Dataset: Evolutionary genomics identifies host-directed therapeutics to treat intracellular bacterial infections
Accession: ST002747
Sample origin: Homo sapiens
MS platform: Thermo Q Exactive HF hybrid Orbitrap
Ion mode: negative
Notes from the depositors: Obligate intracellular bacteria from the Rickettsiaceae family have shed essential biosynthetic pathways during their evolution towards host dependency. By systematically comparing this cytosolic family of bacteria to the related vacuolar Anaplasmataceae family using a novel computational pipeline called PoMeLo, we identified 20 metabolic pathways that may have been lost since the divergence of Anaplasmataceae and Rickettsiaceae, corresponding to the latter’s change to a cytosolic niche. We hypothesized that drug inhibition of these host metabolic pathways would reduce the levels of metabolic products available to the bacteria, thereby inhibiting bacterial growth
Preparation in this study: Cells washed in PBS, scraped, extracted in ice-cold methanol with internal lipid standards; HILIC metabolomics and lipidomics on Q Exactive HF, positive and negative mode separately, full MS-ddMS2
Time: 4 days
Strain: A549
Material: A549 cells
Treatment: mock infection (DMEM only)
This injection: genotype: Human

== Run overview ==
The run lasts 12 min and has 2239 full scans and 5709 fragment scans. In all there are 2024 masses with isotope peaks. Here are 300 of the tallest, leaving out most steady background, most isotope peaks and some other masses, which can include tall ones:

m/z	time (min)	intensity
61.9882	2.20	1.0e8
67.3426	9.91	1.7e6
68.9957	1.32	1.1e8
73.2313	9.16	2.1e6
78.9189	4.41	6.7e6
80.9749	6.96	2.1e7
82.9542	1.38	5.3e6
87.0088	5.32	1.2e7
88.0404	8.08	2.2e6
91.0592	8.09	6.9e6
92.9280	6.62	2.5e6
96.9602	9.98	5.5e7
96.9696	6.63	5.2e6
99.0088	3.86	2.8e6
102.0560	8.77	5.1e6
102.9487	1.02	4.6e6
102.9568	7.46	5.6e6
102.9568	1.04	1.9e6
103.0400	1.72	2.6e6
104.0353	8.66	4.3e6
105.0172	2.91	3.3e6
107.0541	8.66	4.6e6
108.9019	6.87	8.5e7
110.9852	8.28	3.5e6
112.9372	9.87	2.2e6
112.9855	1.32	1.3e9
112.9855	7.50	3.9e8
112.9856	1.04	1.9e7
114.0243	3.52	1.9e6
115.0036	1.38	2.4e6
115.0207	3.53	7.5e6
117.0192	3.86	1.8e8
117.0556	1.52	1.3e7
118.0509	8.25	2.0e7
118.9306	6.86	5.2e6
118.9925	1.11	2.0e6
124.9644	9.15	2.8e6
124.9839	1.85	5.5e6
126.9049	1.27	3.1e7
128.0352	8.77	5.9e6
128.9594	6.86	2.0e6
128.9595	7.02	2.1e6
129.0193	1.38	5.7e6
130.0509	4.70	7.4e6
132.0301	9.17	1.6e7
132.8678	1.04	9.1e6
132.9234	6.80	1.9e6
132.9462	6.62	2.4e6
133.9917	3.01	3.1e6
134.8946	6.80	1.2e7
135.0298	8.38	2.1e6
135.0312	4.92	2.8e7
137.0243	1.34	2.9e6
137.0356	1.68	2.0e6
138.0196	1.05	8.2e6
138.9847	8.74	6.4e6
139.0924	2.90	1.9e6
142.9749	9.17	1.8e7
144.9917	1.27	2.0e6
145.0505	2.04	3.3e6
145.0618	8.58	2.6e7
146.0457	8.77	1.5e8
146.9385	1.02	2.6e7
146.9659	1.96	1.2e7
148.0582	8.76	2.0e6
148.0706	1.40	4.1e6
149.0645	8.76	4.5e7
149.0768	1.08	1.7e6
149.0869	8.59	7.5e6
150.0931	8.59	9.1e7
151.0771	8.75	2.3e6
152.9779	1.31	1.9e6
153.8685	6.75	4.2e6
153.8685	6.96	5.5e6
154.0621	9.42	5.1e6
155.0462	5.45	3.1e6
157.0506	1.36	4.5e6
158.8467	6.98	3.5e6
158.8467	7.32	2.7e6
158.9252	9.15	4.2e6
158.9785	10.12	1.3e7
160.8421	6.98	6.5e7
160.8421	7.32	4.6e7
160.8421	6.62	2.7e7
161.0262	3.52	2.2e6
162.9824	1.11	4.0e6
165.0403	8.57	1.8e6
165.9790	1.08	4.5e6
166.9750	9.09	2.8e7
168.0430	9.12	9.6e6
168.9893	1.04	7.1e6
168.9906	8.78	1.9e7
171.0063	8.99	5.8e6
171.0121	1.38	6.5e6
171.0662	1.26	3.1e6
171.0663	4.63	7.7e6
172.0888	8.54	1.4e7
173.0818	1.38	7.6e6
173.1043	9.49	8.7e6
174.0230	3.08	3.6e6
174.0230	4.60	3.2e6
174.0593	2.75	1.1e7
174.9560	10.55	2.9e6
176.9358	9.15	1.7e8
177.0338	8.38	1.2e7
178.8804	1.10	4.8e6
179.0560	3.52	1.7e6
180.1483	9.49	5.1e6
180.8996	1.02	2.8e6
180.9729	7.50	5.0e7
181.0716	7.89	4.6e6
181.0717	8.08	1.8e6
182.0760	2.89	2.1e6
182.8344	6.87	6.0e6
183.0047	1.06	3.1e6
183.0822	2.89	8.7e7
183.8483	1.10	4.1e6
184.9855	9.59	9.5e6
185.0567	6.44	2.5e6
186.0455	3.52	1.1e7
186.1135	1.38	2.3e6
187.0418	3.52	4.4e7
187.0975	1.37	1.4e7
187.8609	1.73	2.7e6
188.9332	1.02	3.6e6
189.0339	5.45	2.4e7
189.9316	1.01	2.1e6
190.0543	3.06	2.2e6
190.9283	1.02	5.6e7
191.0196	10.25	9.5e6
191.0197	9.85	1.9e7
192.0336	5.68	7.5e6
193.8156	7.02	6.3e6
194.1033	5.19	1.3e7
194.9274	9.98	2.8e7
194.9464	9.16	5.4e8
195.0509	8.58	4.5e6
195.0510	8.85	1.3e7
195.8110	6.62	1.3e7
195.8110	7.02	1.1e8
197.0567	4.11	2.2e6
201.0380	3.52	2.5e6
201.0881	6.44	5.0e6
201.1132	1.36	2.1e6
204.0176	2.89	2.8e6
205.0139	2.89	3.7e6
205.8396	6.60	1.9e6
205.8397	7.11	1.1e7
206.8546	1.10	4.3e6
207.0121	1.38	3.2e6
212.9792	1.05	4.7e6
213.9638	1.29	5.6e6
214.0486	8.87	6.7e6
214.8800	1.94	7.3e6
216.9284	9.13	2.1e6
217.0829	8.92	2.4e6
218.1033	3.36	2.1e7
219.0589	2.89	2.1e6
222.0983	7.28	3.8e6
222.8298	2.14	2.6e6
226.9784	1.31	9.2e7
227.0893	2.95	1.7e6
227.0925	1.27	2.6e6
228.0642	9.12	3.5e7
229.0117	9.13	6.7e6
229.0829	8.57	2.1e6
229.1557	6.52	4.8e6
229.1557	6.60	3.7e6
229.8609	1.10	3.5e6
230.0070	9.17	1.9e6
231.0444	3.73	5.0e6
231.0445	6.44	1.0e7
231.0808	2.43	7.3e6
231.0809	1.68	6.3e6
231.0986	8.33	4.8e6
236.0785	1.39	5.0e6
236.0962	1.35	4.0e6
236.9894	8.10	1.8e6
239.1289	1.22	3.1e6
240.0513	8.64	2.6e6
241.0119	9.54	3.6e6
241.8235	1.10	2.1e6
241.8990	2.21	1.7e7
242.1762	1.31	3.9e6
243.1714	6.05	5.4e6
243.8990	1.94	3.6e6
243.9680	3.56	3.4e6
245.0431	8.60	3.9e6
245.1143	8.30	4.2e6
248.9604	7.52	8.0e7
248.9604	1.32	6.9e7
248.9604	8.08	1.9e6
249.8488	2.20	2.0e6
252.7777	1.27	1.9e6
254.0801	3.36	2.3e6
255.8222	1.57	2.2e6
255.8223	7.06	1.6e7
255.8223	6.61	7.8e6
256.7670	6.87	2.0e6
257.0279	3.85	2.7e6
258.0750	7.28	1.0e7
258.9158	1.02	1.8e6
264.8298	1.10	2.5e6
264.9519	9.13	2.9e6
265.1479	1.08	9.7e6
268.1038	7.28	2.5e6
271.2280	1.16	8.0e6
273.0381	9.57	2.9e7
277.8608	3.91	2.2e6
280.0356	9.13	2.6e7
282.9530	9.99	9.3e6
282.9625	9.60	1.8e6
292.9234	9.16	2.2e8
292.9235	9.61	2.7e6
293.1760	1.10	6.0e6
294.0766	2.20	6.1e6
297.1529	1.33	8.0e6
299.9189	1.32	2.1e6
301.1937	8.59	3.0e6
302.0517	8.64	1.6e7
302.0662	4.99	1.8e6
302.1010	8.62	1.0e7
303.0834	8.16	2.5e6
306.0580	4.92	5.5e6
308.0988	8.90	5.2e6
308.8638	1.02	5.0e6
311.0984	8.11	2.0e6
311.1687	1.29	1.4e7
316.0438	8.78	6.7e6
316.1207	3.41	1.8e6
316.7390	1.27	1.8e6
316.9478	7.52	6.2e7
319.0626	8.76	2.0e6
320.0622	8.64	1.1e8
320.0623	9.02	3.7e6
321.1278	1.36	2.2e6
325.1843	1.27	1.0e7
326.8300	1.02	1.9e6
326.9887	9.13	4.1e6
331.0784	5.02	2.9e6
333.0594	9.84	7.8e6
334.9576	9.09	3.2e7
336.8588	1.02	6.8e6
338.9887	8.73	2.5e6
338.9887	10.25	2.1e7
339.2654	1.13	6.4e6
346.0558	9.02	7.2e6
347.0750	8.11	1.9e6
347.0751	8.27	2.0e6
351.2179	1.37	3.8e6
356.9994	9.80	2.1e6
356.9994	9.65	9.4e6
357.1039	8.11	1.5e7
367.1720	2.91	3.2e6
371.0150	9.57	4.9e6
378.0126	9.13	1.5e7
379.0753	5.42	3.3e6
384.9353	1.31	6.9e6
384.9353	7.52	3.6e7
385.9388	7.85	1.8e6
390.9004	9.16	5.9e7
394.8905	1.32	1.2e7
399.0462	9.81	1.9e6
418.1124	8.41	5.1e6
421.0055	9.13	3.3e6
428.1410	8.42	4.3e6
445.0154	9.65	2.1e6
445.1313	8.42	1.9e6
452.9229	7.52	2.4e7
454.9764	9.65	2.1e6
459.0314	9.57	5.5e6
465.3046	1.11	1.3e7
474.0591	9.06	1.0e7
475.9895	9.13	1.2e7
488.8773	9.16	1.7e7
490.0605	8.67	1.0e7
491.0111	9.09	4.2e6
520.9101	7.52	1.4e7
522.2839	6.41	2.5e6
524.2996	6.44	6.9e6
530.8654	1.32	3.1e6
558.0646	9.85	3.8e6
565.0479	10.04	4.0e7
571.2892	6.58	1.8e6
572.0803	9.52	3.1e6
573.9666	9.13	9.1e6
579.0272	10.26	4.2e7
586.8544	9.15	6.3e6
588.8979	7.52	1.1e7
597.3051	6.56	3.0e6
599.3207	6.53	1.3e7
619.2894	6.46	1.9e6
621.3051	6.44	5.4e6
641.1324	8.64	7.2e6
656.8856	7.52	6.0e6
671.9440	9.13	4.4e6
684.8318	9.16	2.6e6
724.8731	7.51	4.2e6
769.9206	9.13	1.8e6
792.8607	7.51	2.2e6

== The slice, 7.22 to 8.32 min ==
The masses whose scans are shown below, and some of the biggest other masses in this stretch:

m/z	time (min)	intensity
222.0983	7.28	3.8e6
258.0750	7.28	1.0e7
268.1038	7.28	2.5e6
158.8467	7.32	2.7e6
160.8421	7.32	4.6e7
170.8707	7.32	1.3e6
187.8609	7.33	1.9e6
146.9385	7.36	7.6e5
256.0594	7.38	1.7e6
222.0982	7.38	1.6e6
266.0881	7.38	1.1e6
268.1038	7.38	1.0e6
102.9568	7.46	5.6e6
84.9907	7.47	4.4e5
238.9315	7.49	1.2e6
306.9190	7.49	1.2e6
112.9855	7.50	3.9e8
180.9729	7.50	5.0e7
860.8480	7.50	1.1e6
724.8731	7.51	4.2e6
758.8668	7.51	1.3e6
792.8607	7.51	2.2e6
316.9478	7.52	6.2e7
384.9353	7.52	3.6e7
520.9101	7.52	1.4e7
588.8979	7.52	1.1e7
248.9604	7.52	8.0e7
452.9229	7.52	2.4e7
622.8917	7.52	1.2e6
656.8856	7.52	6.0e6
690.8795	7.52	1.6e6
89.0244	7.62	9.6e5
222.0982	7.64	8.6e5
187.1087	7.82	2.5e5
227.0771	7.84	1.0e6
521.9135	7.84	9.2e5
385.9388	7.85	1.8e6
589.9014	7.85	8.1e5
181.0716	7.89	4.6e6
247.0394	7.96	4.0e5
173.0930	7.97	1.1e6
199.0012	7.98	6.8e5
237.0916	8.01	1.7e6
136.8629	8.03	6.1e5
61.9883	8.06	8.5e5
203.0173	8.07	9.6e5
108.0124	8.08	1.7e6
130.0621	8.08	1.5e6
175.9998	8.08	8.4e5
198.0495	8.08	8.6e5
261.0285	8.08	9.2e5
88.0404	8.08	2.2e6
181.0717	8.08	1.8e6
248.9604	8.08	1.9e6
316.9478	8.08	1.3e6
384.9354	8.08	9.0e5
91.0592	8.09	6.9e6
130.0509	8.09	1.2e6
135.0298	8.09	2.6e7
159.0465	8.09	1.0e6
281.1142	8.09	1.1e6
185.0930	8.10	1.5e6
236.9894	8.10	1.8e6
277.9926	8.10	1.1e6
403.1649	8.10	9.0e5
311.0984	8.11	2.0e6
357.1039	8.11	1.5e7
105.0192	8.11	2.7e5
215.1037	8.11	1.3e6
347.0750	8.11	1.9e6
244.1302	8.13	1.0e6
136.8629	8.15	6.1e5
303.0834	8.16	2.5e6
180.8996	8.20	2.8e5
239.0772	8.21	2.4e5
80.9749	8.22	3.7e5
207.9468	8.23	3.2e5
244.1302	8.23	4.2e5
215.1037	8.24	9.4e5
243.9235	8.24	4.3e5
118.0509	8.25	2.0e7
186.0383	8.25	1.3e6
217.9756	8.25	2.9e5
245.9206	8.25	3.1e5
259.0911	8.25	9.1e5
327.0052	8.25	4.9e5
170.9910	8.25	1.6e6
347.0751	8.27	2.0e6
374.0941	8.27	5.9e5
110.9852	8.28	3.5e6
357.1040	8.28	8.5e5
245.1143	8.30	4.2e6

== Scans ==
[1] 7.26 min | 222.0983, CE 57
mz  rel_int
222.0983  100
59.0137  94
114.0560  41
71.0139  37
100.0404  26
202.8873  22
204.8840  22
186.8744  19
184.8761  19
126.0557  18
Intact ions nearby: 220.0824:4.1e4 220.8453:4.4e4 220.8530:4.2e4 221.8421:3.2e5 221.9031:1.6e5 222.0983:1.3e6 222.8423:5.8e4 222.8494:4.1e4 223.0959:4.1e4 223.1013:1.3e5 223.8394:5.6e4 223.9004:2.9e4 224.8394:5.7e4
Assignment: Composition C8H16NO6-; not identified further.
Fragment ions: 59.0137 C2H3O2-; 71.0139 C3H3O2-; 100.0404 C4H6NO2-; 114.0560 C5H8NO2-; 126.0557 C6H8NO2-; 222.0983 C8H16NO6- (precursor)

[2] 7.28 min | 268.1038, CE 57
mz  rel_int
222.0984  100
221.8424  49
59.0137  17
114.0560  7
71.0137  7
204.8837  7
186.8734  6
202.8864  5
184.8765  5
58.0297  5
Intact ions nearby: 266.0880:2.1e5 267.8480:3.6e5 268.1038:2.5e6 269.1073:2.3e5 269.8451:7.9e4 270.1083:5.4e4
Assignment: Elutes with scan 1, and together they fit one molecule, C8H17NO6, as [M-H]- there and [M+HCOO]- here. The ion is then C9H18NO8-.
Fragment ions: 58.0297 C2H4NO-; 59.0137 C2H3O2-; 71.0137 C3H3O2-; 114.0560 C5H8NO2-; 222.0984 C8H16NO6-

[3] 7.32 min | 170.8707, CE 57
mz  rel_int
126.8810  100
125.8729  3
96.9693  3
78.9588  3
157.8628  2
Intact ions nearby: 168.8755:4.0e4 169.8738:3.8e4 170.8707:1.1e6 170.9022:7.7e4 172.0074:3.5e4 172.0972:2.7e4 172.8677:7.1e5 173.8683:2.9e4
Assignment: Reads as inorganic or metal-containing ion.

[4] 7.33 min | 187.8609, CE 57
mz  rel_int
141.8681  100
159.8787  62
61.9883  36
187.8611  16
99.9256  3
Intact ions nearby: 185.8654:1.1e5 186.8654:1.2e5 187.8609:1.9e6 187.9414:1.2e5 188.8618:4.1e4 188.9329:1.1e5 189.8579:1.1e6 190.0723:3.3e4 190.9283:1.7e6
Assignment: Reads as inorganic or metal-containing ion.

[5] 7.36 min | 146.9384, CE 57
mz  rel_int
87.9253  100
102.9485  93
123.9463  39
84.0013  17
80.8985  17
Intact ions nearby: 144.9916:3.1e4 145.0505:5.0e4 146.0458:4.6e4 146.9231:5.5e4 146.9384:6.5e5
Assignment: Likely iron adduct ion: FeC2H3O4-.

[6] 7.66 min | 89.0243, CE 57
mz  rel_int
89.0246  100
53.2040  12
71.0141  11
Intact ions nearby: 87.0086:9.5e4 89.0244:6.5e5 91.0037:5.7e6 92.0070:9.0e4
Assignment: Ion formula probably C3H5O3-. This scan alone may not settle the call.

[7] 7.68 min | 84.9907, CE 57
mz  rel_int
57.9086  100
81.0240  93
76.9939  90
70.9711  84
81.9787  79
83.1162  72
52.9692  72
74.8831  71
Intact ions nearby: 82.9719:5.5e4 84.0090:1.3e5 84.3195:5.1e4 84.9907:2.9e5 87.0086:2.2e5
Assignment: Reads as inorganic or metal-containing ion.

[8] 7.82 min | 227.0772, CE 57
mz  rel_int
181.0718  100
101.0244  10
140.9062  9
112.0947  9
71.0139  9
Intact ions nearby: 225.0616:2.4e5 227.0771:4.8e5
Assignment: Composition C7H15O8-; not identified further.
Fragment ions: 71.0139 C3H3O2-; 101.0244 C4H5O3-; 181.0718 C6H13O6-

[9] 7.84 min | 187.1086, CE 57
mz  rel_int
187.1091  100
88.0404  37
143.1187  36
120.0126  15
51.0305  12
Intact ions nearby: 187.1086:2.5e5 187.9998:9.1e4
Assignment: C8H15N2O3-; most likely C8H16N2O3 as [M-H]-. No structure assigned. Likely class: Carboxylic acids and derivatives.
Structure candidates for C8H16N2O3 [M-H]-, most likely first: Val-L-Ala, CC(NC(=O)C(N)C(C)C)C(=O)O, p=24%; 2-[[2-[ethyl(methyl)amino]acetyl]amino]propanoic acid, CCN(C)CC(=O)NC(C)C(=O)O, p=8%; Ala-Val, CC(N)C(=O)NC(C(=O)O)C(C)C, p=4%; something else, p=64%
Fragment ions: 88.0404 C3H6NO2-; 143.1187 C7H15N2O-; 187.1091 C8H15N2O3- (precursor)

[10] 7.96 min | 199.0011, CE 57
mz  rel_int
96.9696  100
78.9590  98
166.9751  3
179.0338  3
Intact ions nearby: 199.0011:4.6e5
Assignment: C4H8O7P-; most likely C4H9O7P as [M-H]-. No structure assigned.
Structure candidates for C4H9O7P [M-H]-, most likely first: COC(=O)C(O)COP(=O)(O)O (in silico), p=11%; Erythrose 4-phosphate, O=CC(O)C(O)COP(=O)(O)O, p=10%; COC(COP(=O)(O)O)C(=O)O (in silico), p=5%; something else, p=74%
Fragment ions: 78.9590 O3P-; 96.9696 H2O4P-

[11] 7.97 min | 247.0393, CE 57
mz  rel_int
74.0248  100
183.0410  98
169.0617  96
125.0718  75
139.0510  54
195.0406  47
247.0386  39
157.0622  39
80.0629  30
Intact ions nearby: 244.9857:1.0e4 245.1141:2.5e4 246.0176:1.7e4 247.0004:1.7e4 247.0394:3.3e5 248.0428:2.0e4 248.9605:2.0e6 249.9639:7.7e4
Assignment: C8H11N2O5S-; most likely C8H12N2O5S as [M-H]-. No structure assigned.
Structure candidates for C8H12N2O5S [M-H]-, most likely first: O=C(O)CNC(=O)C1CSCC(C(=O)O)N1 (in silico), p=11%; O=C(O)CN(CC(=O)O)C(=O)C1CSCN1, p=8%; something else, p=81%
Fragment ions: 74.0248 C2H4NO2-; 125.0718 C6H9N2O-; 139.0510 C6H7N2O2-; 157.0622 C6H9N2O3-; 169.0617 C7H9N2O3-; 183.0410 C7H7N2O4-; 195.0406 C8H7N2O4-; 247.0386 C8H11N2O5S- (precursor)

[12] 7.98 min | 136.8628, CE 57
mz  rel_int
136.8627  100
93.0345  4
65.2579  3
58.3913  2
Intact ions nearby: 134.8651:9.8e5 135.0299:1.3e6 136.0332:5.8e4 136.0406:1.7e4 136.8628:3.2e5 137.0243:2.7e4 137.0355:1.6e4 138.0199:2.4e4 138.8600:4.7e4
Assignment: Reads as inorganic or metal-containing ion. This scan alone may not settle the call.

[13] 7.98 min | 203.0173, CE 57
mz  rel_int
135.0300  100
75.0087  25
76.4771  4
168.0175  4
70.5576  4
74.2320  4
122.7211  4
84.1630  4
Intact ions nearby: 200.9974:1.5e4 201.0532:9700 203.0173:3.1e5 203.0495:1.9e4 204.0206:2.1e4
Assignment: Composition C5H8NaO7-; not identified further. Another ion of the same compound would help confirm this.
Fragment ions: 75.0087 C2H3O3-; 135.0300 C4H7O5-

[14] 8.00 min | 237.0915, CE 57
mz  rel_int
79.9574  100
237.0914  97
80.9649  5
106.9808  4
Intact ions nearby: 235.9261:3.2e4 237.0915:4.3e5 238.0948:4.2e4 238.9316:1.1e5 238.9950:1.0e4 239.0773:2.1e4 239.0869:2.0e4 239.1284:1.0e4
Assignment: [M-H]- of C8H18N2O4S: 4-(2-Hydroxyethyl)-1-piperazineethanesulfonic acid, O=S(=O)(O)CCN1CCN(CCO)CC1. Likely class: Diazinanes.
Structure candidates for C8H18N2O4S [M-H]-, most likely first: 4-(2-Hydroxyethyl)-1-piperazineethanesulfonic acid, O=S(=O)(O)CCN1CCN(CCO)CC1, p=94%; something else, p=6%
Fragment ions: 80.9649 HO3S-; 237.0914 C8H17N2O4S- (precursor)

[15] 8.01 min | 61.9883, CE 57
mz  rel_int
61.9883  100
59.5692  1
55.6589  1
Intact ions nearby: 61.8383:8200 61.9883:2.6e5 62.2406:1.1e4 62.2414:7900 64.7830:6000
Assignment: Composition NO3-; not identified further. Possibly formed in the source.

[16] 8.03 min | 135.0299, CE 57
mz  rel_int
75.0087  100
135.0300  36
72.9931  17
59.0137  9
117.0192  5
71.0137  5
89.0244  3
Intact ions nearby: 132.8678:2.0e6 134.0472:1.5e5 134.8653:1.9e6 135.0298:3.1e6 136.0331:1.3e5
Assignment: Putatively Threonic acid (C4H8O5, [M-H]-): C(O)(CO)C(O)C(=O)O.
Fragment ions: 59.0137 C2H3O2- acetate or sugar cross-ring ion; 71.0137 C3H3O2-; 72.9931 C2HO3-; 75.0087 C2H3O3-; 89.0244 C3H5O3-; 117.0192 C4H5O4-; 135.0300 C4H7O5- (precursor)

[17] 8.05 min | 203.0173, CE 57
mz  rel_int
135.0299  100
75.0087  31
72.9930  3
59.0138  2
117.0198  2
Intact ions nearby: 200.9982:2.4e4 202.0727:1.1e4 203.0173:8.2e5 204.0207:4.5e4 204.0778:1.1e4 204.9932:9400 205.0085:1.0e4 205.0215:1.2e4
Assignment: Elutes with scan 16, and the two masses fit one molecule, C4H8O5, as [M-H]- there and [M-H+HCOONa]- here. The ion is then C5H8NaO7-.
Fragment ions: 75.0087 C2H3O3-; 135.0299 C4H7O5-

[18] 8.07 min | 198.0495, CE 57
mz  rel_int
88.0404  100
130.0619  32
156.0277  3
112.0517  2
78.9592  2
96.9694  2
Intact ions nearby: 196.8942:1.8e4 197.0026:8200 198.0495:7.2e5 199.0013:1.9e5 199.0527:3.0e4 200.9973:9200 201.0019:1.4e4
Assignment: C5H9N3NaO4-; most likely C4H9N3O2 as [M-H+HCOONa]-. No structure assigned. Another ion of the same compound would help confirm this.
Fragment ions: 88.0404 C3H6NO2-; 130.0619 C4H8N3O2-

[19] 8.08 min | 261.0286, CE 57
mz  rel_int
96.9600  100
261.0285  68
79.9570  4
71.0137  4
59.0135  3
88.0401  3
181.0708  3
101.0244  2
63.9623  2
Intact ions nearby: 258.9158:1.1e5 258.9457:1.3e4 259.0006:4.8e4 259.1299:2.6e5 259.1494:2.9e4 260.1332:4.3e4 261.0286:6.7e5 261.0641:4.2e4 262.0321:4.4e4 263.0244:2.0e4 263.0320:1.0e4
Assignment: Composition C6H13O9S-; not identified further.
Fragment ions: 71.0137 C3H3O2-; 96.9600 HO4S-; 261.0285 C6H13O9S- (precursor)

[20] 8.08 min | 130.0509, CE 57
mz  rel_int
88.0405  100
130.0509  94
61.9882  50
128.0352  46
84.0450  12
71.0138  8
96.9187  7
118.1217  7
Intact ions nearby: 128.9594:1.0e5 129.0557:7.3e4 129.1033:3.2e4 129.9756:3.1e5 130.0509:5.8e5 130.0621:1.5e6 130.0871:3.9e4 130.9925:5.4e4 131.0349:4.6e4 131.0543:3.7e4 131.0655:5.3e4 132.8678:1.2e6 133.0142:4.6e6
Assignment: Composition C5H8NO3-; not identified further.
Fragment ions: 71.0138 C3H3O2-; 84.0450 C4H6NO-; 88.0405 C3H6NO2-; 130.0509 C5H8NO3- (precursor)

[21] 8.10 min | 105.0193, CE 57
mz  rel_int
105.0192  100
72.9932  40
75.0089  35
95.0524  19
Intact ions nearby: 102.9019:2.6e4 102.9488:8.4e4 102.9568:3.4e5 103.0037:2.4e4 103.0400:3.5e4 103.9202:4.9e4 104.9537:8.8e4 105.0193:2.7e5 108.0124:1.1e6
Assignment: C3H5O4-; most likely C3H6O4 as [M-H]-. No structure assigned.
Structure candidates for C3H6O4 [M-H]-, most likely first: Glyceric acid, O=C(O)C(O)CO, p=38%; 2-(hydroxymethyl)oxirane-2,3-diol, OCC1(O)OC1O, p=12%; 1,1,3-trihydroxypropan-2-one, O=C(CO)C(O)O (in silico), p=5%; something else, p=45%
Fragment ions: 72.9932 C2HO3-; 75.0089 C2H3O3-; 105.0192 C3H5O4- (precursor)

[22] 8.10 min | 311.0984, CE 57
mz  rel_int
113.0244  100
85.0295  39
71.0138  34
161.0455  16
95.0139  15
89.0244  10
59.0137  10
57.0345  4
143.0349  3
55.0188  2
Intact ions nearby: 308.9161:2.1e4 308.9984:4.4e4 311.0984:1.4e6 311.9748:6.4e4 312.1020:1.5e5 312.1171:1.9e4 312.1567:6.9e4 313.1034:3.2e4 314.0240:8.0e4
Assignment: C11H19O10-; most likely C11H20O10 as [M-H]-. No structure assigned.
Structure candidates for C11H20O10 [M-H]-, most likely first: Arabino-galactose, OCC1OC(O)C(O)C(OC2OCC(O)C(O)C2O)C1O, p=14%; beta-Gal-(1->3)-Ara, OCC1OC(OC2C(O)COC(O)C2O)C(O)C(O)C1O, p=4%; OCC(O)C1OC(OC2C(O)OCC(O)C2O)C(O)C1O, p=3%; something else, p=79%
Fragment ions: 57.0345 C3H5O-; 59.0137 C2H3O2-; 71.0138 C3H3O2-; 85.0295 C4H5O2-; 89.0244 C3H5O3-; 95.0139 C5H3O2-; 113.0244 C5H5O3-; 161.0455 C6H9O5-

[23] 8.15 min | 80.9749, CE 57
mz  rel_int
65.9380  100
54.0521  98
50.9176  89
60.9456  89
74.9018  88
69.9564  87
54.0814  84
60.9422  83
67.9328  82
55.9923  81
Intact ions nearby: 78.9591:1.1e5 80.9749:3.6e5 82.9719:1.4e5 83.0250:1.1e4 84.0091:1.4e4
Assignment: Reads as inorganic or metal-containing ion.

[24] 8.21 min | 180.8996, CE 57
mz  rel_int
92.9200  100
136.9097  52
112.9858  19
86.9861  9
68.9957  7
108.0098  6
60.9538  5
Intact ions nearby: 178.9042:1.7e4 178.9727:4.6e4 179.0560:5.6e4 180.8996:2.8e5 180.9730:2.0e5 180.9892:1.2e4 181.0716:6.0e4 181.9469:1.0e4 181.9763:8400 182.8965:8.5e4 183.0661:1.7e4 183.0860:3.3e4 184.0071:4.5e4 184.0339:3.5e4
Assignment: Reads as inorganic or metal-containing ion.

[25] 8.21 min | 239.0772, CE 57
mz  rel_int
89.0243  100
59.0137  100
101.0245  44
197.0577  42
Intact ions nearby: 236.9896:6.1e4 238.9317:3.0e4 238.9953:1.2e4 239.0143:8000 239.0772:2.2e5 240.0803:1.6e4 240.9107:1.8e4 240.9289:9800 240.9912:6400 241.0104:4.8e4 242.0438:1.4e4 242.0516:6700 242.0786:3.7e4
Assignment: C8H15O8-; most likely C8H16O8 as [M-H]-. No structure assigned.
Structure candidates for C8H16O8 [M-H]-, most likely first: 2-(2,2-dihydroxyethoxy)-6-(hydroxymethyl)oxane-3,4,5-triol, OCC1OC(OCC(O)O)C(O)C(O)C1O, p=27%; glycero-galacto-Octulose, OCC(O)C1OC(O)(CO)C(O)C(O)C1O, p=6%; 6-(1,2,3-trihydroxypropyl)oxane-2,3,4,5-tetrol, OCC(O)C(O)C1OC(O)C(O)C(O)C1O, p=6%; something else, p=61%
Fragment ions: 59.0137 C2H3O2-; 89.0243 C3H5O3-; 101.0245 C4H5O3-

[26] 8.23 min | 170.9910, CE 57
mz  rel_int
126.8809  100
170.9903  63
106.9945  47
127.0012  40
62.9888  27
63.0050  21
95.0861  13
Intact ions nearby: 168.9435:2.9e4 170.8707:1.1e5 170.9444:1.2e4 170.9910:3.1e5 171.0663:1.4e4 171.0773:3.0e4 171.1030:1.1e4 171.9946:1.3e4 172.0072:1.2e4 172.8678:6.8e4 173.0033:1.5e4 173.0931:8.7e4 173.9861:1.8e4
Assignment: C4H2F3O4-; most likely C4H3F3O4 as [M-H]-. No structure assigned.
Structure candidates for C4H3F3O4 [M-H]-, most likely first: 2-(trifluoromethyl)propanedioic acid, O=C(O)C(C(=O)O)C(F)(F)F, p=24%; 2,2,3-trifluorobutanedioic acid, O=C(O)C(F)C(F)(F)C(=O)O, p=23%; something else, p=53%
Fragment ions: 62.9888 CFO2-; 63.0050 C2HF2-; 106.9945 C3HF2O2-; 127.0012 C3H2F3O2-; 170.9903 C4H2F3O4- (precursor)

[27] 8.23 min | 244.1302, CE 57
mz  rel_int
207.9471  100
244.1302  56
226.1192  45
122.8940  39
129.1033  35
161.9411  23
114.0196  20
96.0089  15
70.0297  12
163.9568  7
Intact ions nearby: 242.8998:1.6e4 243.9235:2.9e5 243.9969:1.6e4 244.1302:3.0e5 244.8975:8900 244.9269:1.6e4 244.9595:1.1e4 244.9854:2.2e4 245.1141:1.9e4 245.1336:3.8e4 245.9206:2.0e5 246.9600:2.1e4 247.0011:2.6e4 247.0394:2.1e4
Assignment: C10H18N3O4-; most likely C10H19N3O4 as [M-H]-. No structure assigned. The spectrum may be mixed.

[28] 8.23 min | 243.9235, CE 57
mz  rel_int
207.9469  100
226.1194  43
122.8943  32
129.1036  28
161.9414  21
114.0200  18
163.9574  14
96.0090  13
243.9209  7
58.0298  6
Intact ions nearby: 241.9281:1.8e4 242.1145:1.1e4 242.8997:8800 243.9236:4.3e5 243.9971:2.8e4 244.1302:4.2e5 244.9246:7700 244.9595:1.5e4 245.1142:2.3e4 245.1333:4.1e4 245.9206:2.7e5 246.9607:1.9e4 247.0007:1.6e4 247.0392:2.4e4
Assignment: Reads as inorganic or metal-containing ion. The spectrum may be mixed.

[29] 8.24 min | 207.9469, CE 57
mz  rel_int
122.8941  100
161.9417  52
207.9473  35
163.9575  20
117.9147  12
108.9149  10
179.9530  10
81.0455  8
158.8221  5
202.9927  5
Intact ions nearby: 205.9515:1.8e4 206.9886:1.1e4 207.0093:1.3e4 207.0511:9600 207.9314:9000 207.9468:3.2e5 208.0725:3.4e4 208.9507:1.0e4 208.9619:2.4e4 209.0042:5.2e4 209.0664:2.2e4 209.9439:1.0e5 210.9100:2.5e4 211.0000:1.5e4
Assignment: Reads as inorganic or metal-containing ion.

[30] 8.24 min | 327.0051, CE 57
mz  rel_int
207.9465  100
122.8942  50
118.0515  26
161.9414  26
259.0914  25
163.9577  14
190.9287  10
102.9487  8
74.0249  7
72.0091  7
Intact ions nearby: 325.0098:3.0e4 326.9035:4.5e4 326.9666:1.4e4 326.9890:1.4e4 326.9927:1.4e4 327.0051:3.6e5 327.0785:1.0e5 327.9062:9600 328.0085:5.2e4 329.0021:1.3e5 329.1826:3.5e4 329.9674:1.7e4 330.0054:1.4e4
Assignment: Unassigned.

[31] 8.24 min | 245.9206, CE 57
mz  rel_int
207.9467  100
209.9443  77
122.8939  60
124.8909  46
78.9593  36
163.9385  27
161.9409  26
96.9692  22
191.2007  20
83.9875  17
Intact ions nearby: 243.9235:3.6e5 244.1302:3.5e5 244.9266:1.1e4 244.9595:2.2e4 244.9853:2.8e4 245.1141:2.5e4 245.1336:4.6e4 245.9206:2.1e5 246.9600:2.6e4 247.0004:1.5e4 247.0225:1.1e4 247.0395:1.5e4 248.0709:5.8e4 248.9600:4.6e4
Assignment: Reads as inorganic or metal-containing ion.

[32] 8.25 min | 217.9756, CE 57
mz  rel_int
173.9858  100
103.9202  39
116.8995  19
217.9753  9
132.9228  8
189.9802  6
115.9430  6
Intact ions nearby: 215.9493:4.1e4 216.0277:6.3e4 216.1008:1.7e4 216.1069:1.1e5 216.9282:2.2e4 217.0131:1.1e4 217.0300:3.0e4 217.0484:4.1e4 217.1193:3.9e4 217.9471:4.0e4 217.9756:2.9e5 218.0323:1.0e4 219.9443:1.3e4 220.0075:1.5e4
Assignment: Reads as inorganic or metal-containing ion.

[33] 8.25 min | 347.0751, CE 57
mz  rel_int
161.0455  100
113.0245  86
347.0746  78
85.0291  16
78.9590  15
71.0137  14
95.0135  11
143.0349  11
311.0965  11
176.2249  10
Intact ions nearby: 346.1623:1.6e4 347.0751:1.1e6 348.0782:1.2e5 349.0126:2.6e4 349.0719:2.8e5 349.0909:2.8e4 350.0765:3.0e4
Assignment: C11H20ClO10-; most likely C11H20O10 as [M+Cl]-. No structure assigned. Another ion of the same compound would help confirm this.
Fragment ions: 71.0137 C3H3O2-; 78.9590 CClO2-; 85.0291 C4H5O2-; 95.0135 C5H3O2-; 113.0245 C5H5O3-; 143.0349 C6H7O4-; 161.0455 C6H9O5-; 347.0746 C11H20ClO10- (precursor)

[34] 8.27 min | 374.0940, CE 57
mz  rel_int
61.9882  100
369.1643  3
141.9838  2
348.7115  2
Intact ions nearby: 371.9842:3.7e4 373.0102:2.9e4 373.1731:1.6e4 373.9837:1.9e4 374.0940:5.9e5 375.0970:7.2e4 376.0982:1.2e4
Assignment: Appears at about the same time as scan 33, and the two masses fit one molecule, C11H20O10, as [M+Cl]- there and [M+NO3]- here. That would make the ion C11H20NO13-.

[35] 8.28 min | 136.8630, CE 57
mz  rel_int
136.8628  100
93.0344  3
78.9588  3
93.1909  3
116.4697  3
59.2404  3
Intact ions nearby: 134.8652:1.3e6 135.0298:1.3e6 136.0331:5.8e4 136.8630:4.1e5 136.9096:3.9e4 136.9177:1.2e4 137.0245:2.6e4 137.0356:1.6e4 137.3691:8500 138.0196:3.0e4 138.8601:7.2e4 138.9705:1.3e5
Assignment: Reads as inorganic or metal-containing ion. This scan alone may not settle the call.

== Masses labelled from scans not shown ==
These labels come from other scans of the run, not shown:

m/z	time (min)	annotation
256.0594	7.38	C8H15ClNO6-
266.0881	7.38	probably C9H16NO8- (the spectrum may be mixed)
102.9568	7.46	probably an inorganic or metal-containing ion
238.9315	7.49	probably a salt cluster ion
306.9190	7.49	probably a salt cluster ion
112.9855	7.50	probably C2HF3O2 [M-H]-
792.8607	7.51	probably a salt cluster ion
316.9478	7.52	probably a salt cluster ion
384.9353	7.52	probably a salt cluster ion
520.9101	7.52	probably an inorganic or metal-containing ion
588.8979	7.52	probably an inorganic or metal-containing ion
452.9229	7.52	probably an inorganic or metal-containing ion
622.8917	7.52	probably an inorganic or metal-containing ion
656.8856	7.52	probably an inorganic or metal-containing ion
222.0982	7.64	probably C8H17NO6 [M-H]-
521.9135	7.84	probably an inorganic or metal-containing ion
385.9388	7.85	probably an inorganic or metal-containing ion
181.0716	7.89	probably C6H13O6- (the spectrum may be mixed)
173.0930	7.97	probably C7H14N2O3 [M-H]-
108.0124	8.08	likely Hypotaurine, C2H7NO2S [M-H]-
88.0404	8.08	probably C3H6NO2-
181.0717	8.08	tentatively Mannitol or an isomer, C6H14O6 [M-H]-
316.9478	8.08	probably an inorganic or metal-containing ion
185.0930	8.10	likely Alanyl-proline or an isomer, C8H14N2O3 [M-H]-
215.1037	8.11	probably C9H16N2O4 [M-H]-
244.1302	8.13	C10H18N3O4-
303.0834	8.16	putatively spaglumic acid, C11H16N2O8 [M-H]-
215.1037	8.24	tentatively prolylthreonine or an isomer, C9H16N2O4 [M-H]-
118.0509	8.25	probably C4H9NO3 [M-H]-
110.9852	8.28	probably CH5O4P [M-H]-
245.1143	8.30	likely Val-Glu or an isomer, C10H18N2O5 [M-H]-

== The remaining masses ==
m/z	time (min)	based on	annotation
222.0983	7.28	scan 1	C8H16NO6-, which with 268.1038 and 258.0750 fits [M-H]- of C8H17NO6
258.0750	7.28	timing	probably [M+Cl]- of the molecule that gives 222.0983 (C8H17NO6)
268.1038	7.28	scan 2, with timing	probably [M+HCOO]- of the molecule that gives 222.0983 (C8H17NO6)
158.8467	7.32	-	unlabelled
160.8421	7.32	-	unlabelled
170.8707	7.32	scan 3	probably an inorganic or metal-containing ion
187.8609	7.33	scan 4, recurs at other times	probably an inorganic or metal-containing ion (perhaps background, or a peak's tail)
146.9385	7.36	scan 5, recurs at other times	probably an iron adduct ion (perhaps background, or a peak's tail)
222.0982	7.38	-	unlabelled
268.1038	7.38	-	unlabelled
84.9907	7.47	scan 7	probably an inorganic or metal-containing ion
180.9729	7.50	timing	probably [M-H+HCOONa]- of the molecule that gives 112.9855 (C2HF3O2)
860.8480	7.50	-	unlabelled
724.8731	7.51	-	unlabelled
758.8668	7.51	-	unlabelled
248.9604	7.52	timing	probably [2M+Na-2H]- of the molecule that gives 112.9855 (C2HF3O2)
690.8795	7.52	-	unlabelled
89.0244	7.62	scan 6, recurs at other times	tentatively C3H5O3- (perhaps background, or a peak's tail)
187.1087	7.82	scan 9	probably C8H16N2O3 [M-H]-
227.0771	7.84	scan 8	C7H15O8-
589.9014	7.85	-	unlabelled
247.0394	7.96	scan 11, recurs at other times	probably C8H12N2O5S [M-H]- (perhaps background, or a peak's tail)
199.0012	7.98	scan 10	probably C4H9O7P [M-H]-
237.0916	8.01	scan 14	4-(2-Hydroxyethyl)-1-piperazineethanesulfonic acid, C8H18N2O4S [M-H]-, usually a lab contaminant
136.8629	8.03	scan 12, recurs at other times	probably an inorganic or metal-containing ion (perhaps background, or a peak's tail)
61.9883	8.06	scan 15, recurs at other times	probably NO3- (perhaps background, or a peak's tail)
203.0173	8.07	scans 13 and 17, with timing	probably [M-H+HCOONa]- of the molecule that gives 135.0298 (putatively Threonic acid)
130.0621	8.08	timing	probably [M-H]- of the molecule that gives 198.0495 (C4H9N3O2)
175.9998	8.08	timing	probably [M-H+HCOONa]- of the molecule that gives 108.0124 (likely Hypotaurine)
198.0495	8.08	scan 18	probably C4H9N3O2 [M-H+HCOONa]-
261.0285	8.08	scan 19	C6H13O9S-
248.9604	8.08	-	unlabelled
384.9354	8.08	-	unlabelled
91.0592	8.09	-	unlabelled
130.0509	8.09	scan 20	C5H8NO3-
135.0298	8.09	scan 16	putatively Threonic acid, C4H8O5 [M-H]-
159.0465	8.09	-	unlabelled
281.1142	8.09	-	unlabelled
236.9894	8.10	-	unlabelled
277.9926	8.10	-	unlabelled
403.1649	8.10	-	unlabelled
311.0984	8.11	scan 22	probably C11H20O10 [M-H]-
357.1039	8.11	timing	probably [M+HCOO]- of the molecule that gives 311.0984 (C11H20O10)
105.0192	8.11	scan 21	probably C3H6O4 [M-H]-
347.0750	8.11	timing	probably [M+Cl]- of the molecule that gives 311.0984 (C11H20O10)
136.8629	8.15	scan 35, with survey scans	probably an isotope peak of 134.8652
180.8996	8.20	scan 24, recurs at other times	probably an inorganic or metal-containing ion (perhaps background, or a peak's tail)
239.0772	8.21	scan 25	probably C8H16O8 [M-H]-
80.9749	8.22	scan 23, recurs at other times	probably an inorganic or metal-containing ion (perhaps background, or a peak's tail)
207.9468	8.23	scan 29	probably an inorganic or metal-containing ion
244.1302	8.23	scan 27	probably C10H19N3O4 [M-H]- (the spectrum may be mixed)
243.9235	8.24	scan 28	probably an inorganic or metal-containing ion
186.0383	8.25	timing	probably [M-H+HCOONa]- of the molecule that gives 118.0509 (C4H9NO3)
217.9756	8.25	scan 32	probably an inorganic or metal-containing ion
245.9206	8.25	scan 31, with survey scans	probably an isotope peak of 243.9235
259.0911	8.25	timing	probably [2M+Na-2H]- of the molecule that gives 118.0509 (C4H9NO3)
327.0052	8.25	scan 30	unlabelled
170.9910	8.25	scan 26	probably C4H3F3O4 [M-H]-
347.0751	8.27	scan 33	probably C11H20O10 [M+Cl]-
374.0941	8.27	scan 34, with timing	probably [M+NO3]- of the molecule that gives 347.0751 (C11H20O10)
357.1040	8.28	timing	probably [M+HCOO]- of the molecule that gives 347.0751 (C11H20O10)

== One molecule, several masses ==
- At 7.28 min, 3 masses probably come from one molecule, C8H17NO6: 222.0983 [M-H]-, 268.1038 [M+HCOO]- and 258.0750 [M+Cl]-.
- At 7.50 min, 3 masses probably come from one molecule, C2HF3O2: 112.9855 [M-H]-, 180.9729 [M-H+HCOONa]- and 248.9604 [2M+Na-2H]-.
- At 8.08 min, 2 masses probably come from one molecule, likely Hypotaurine (C2H7NO2S): 108.0124 [M-H]- and 175.9998 [M-H+HCOONa]-.
- At 8.08 min, 2 masses probably come from one molecule, C4H9N3O2: 198.0495 [M-H+HCOONa]- and 130.0621 [M-H]-.
- At 8.09 min, 2 masses probably come from one molecule, putatively Threonic acid (C4H8O5): 135.0298 [M-H]- and 203.0173 [M-H+HCOONa]-.
- At 8.11 min, 3 masses probably come from one molecule, C11H20O10: 311.0984 [M-H]-, 357.1039 [M+HCOO]- and 347.0750 [M+Cl]-.
- At 8.25 min, 3 masses probably come from one molecule, C4H9NO3: 118.0509 [M-H]-, 186.0383 [M-H+HCOONa]- and 259.0911 [2M+Na-2H]-.
- At 8.27 min, 3 masses probably come from one molecule, C11H20O10: 347.0751 [M+Cl]-, 357.1040 [M+HCOO]- and 374.0941 [M+NO3]-.